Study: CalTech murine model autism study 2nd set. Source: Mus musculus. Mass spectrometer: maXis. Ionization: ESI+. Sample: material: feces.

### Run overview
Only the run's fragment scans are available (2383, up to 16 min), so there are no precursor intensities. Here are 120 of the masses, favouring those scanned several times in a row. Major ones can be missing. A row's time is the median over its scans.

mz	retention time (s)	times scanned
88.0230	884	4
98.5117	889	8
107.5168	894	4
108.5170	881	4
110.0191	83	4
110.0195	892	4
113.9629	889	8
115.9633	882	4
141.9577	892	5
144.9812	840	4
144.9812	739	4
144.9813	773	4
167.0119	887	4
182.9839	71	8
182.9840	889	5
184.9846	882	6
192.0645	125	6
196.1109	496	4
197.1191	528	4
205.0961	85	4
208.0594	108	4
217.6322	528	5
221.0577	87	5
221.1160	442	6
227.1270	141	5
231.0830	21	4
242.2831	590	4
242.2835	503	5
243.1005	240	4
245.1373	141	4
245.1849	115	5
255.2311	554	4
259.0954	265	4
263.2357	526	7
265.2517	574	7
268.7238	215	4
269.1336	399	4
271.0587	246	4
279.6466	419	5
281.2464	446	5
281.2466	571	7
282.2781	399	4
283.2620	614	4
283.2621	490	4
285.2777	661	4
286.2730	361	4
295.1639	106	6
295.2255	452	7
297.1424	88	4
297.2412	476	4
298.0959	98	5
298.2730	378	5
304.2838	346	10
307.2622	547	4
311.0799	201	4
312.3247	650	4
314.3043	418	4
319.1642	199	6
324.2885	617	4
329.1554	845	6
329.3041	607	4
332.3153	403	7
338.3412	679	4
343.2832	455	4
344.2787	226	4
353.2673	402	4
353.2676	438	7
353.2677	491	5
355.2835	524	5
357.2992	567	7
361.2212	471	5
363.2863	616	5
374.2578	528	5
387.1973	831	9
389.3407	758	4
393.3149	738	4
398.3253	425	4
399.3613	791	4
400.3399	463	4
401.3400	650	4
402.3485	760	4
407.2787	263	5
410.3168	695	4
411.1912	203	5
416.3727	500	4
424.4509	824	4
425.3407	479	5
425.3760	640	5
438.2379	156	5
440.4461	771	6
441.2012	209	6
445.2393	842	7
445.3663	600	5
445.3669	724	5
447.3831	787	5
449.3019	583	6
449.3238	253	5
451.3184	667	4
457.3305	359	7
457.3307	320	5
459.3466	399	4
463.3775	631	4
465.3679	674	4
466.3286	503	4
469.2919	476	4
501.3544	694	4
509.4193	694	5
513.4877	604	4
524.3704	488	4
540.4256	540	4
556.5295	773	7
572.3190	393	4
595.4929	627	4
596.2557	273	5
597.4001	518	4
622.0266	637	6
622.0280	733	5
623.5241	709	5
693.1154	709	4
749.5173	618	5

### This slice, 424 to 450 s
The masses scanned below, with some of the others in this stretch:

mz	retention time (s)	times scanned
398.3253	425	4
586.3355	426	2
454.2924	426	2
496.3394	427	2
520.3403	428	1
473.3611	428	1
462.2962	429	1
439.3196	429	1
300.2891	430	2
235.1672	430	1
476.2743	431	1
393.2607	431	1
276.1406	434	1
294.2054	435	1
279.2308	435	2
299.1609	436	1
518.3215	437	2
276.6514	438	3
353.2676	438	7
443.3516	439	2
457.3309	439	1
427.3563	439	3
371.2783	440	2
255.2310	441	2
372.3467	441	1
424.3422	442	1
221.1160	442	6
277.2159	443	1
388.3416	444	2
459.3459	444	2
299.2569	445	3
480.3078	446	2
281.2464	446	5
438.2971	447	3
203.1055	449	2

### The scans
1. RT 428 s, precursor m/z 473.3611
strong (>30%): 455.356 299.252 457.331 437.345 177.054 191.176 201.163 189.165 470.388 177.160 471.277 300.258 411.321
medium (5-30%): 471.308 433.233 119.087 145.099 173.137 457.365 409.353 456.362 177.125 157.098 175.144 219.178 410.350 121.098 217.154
Composition C30H49O4+; not identified further. Much of the strong signal is not assigned to this ion.

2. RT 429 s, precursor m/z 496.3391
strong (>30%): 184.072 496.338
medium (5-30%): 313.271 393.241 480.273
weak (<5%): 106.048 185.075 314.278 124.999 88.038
Composition C24H51NO7P+; not identified further. Class: Glycerophospholipids.
Assigned peaks:
184.072 = C5H15NO4P+
313.271 = C19H37O3+
496.338 = C24H51NO7P+ precursor

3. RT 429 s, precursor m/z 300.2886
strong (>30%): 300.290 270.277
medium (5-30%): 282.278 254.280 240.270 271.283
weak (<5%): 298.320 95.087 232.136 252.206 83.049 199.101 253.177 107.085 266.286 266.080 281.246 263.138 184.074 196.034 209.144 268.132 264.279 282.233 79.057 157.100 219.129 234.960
Ion C18H38NO2+, likely [M+H]+ of C18H37NO2; structure open.
Assigned peaks:
83.049 = C5H7O+
107.085 = C8H11+
270.277 = C17H36NO+ (loss of CH2O)
282.278 = C18H36NO+ (loss of H2O)
300.290 = C18H38NO2+ precursor

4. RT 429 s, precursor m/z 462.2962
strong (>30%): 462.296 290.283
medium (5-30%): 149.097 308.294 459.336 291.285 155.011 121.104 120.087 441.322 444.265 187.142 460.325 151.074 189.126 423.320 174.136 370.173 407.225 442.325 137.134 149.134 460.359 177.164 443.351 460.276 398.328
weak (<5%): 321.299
Tentative composition C23H45NO6P+. This scan alone may not settle the call.

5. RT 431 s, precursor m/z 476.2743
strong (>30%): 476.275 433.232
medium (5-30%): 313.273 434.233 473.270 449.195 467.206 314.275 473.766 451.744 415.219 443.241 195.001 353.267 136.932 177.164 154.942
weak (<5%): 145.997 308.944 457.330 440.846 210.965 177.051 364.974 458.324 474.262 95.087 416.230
Probably LPE 16:0, C21H44NO7P, as [M+Na]+.
Assigned peaks:
145.997 = C2H6NNaO3P+
195.001 = C3H9NaO6P+
313.273 = C19H37O3+
415.219 = C19H37NaO6P+ (loss of C2H7NO)
433.232 = C19H39NaO7P+ (loss of C2H5N)
476.275 = C21H44NNaO7P+ precursor

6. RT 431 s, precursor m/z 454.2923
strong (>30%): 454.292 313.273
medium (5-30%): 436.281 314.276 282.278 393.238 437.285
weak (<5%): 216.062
Comes out with scan 5, and the two masses fit one molecule, C21H44NO7P, as [M+Na]+ there and [M+H]+ here. Level 3: LPE 16:0 | C21H44NO7P | [M+H]+. Branching and the place of the chain on the backbone are not determined.
Assigned peaks:
216.062 = C5H15NO6P+
282.278 = C18H36NO+
313.273 = C19H37O3+
393.238 = C19H38O6P+ (loss of C2H7NO)
436.281 = C21H43NO6P+ (loss of H2O)
454.292 = C21H45NO7P+ precursor

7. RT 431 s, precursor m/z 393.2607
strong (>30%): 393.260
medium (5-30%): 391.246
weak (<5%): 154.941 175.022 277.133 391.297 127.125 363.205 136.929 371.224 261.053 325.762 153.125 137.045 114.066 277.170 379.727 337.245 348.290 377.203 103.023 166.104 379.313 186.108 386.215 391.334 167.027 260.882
No confident match or formula.

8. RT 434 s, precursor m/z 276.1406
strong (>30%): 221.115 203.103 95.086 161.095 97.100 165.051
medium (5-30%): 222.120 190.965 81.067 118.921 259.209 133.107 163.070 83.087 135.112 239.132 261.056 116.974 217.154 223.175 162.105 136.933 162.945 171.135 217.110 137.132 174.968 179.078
Small ions: 137.132 C10H17+, 135.112 C5H15N2O2+, 97.100 C7H13+.

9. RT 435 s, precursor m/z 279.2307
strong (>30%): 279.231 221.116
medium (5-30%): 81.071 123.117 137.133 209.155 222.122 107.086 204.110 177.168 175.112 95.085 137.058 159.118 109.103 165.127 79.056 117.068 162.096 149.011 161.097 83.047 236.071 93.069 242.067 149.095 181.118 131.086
Composition C18H31O2+; not identified further.

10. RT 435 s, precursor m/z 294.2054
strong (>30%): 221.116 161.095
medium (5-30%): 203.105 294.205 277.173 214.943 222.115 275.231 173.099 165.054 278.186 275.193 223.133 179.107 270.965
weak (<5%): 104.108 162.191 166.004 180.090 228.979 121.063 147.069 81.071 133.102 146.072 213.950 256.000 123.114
Composition C17H28NO3+; not identified further.
Assigned peaks:
121.063 = C8H9O+
161.095 = C11H13O+
165.054 = C9H9O3+
221.116 = C13H17O3+ (loss of C4H11N)
223.133 = C13H19O3+ (loss of C4H9N)
294.205 = C17H28NO3+ precursor

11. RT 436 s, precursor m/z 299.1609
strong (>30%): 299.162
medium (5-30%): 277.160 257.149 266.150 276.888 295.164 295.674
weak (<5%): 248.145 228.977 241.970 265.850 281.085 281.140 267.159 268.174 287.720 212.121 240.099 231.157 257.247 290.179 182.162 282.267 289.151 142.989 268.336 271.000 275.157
Composition C17H24NaO3+; not identified further. Another ion of the same compound would help confirm this.

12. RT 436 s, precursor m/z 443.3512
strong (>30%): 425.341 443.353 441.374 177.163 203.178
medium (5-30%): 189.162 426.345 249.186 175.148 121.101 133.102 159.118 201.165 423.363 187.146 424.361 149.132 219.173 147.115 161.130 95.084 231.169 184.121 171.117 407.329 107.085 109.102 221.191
Composition C29H47O3+; not identified further.
Assigned peaks:
95.084 = C7H11+
107.085 = C8H11+
121.101 = C9H13+
133.102 = C10H13+
149.132 = C11H17+
171.117 = C13H15+
175.148 = C13H19+
177.163 = C13H21+
187.146 = C14H19+
189.162 = C14H21+
203.178 = C15H23+
219.173 = C15H23O+
407.329 = C29H43O+ (loss of 2 H2O)
425.341 = C29H45O2+ (loss of H2O)
443.353 = C29H47O3+ precursor

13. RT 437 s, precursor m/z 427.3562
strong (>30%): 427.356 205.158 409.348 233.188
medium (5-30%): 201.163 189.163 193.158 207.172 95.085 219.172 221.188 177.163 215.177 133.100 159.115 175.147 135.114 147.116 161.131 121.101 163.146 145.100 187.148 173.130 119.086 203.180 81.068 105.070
Ion C29H47O2+, likely [M+H]+ of C29H46O2; structure open.
Assigned peaks:
95.085 = C7H11+
105.070 = C8H9+
121.101 = C9H13+
133.100 = C10H13+
145.100 = C11H13+
147.116 = C11H15+
159.115 = C12H15+
161.131 = C12H17+
175.147 = C13H19+
177.163 = C13H21+
187.148 = C14H19+
189.163 = C14H21+
193.158 = C13H21O+
201.163 = C15H21+
205.158 = C14H21O+
207.172 = C14H23O+
215.177 = C16H23+
219.172 = C15H23O+
221.188 = C15H25O+
233.188 = C16H25O+
427.356 = C29H47O2+ precursor

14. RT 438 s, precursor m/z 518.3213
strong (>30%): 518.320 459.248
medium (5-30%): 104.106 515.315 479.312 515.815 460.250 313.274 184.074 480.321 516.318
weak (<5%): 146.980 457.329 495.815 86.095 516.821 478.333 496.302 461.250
Probably LPC 16:0, C24H50NO7P, as [M+Na]+.
Assigned peaks:
104.106 = C5H14NO+
146.980 = C2H5NaO4P+
313.274 = C19H37O3+
459.248 = C21H41NaO7P+ (loss of C3H9N)
479.312 = C24H48O7P+ (loss of H2NNa)
518.320 = C24H50NNaO7P+ precursor

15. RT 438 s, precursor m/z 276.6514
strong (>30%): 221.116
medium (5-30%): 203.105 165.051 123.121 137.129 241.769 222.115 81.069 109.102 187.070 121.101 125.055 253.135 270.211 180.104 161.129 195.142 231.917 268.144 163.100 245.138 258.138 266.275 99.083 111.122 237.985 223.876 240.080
Unassigned.

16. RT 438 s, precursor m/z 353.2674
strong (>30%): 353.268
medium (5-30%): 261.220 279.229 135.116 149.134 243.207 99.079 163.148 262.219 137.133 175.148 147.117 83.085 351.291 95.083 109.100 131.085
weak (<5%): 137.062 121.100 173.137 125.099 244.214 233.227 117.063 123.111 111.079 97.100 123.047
Composition C21H37O4+; not identified further.

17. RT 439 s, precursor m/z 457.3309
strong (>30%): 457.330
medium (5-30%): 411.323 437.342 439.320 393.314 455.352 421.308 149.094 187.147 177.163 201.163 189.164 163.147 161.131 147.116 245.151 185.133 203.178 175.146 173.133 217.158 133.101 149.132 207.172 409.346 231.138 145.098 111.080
Ion C29H45O4+, likely [M+H]+ of C29H44O4; structure open.
Assigned peaks:
111.080 = C7H11O+
133.101 = C10H13+
147.116 = C11H15+
149.094 = C10H13O+
149.132 = C11H17+
161.131 = C12H17+
163.147 = C12H19+
177.163 = C13H21+
185.133 = C14H17+
187.147 = C14H19+
189.164 = C14H21+
201.163 = C15H21+
203.178 = C15H23+
207.172 = C14H23O+
217.158 = C15H21O+
231.138 = C15H19O2+
245.151 = C16H21O2+
393.314 = C28H41O+ (loss of CH2O2 + H2O)
411.323 = C28H43O2+ (loss of CH2O2)
421.308 = C29H41O2+ (loss of 2 H2O)
439.320 = C29H43O3+ (loss of H2O)
457.330 = C29H45O4+ precursor

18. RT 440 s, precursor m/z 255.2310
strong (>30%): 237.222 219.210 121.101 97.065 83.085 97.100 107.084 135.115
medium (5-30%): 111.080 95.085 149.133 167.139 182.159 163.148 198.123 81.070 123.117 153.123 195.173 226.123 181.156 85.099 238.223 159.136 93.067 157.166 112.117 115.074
Neutral losses: 2 H2O to 219.210. Small ions: 123.117 C9H15+, 97.100 C7H13+, 95.085 C7H11+, 83.085 C6H11+, 81.070 C6H9+.

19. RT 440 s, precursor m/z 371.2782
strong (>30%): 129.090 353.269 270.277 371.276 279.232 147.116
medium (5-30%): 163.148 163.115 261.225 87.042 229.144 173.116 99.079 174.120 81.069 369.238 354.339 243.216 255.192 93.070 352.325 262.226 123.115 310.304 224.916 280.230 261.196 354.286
Tentative composition C21H39O5+. This scan alone may not settle the call.

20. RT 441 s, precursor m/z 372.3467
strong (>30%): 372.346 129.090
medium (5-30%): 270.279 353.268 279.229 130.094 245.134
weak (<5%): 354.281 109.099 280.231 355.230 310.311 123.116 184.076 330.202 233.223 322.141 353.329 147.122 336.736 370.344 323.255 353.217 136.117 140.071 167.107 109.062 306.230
Tentative composition C22H46NO3+.
Assigned peaks:
123.116 = C9H15+
129.090 = C7H13O2+
270.279 = C17H36NO+
372.346 = C22H46NO3+ precursor

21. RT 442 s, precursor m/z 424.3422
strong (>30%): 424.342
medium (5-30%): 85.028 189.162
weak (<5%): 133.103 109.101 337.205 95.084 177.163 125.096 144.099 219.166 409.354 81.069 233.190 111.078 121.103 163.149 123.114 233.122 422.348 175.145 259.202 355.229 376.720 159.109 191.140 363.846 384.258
Tentative composition C25H46NO4+.
Assigned peaks:
81.069 = C6H9+
85.028 = C4H5O2+
109.101 = C8H13+
125.096 = C8H13O+
177.163 = C13H21+
189.162 = C14H21+
233.190 = C16H25O+
424.342 = C25H46NO4+ precursor

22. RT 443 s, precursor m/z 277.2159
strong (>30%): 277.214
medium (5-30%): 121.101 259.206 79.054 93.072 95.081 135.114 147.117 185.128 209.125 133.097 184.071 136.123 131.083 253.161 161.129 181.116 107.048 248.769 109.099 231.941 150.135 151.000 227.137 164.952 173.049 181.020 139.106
Small ions: 147.117 C11H15+, 121.101 C9H13+, 79.054 C6H7+.

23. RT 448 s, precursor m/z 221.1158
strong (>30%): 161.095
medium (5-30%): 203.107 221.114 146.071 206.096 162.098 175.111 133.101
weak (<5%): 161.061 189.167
Composition C13H17O3+; not identified further.
Assigned peaks:
133.101 = C10H13+ (loss of C3H4O3)
161.095 = C11H13O+ (loss of C2H4O2)
175.111 = C12H15O+ (loss of CH2O2)
203.107 = C13H15O2+ (loss of H2O)
221.114 = C13H17O3+ precursor

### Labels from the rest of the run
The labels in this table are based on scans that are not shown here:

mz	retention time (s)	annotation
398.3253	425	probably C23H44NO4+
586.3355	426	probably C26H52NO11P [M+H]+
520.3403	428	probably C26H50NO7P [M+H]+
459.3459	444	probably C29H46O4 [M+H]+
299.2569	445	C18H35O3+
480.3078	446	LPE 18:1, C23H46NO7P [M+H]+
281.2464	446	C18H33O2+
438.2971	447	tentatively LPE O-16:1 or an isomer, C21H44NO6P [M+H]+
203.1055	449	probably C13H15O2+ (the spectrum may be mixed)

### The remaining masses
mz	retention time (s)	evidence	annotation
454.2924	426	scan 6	LPE 16:0, C21H44NO7P [M+H]+
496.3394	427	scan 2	C24H51NO7P+
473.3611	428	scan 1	probably C30H49O4+ (the spectrum may be mixed)
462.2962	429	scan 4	tentatively C23H45NO6P+
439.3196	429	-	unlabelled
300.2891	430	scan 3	probably C18H37NO2 [M+H]+
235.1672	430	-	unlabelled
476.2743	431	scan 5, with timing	probably [M+Na]+ of the molecule that gives 454.2924 (LPE 16:0)
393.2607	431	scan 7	unlabelled
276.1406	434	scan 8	unlabelled
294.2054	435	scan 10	C17H28NO3+
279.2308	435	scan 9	probably C18H31O2+
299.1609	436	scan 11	probably C17H24NaO3+
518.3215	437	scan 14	likely LPC 16:0, C24H50NO7P [M+Na]+
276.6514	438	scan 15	unlabelled
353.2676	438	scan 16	probably C21H37O4+
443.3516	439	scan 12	C29H47O3+
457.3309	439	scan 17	probably C29H44O4 [M+H]+
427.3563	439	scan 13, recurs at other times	probably C29H46O2 [M+H]+ (perhaps background, or a peak's tail)
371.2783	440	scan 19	tentatively C21H39O5+
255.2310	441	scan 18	unlabelled
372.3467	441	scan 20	tentatively C22H46NO3+
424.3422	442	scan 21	tentatively C25H46NO4+
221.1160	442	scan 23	C13H17O3+
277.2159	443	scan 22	unlabelled
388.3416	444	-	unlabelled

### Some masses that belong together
- At 426 s, 2 masses probably come from one molecule, LPE 16:0 (C21H44NO7P): 454.2924 [M+H]+ and 476.2743 [M+Na]+.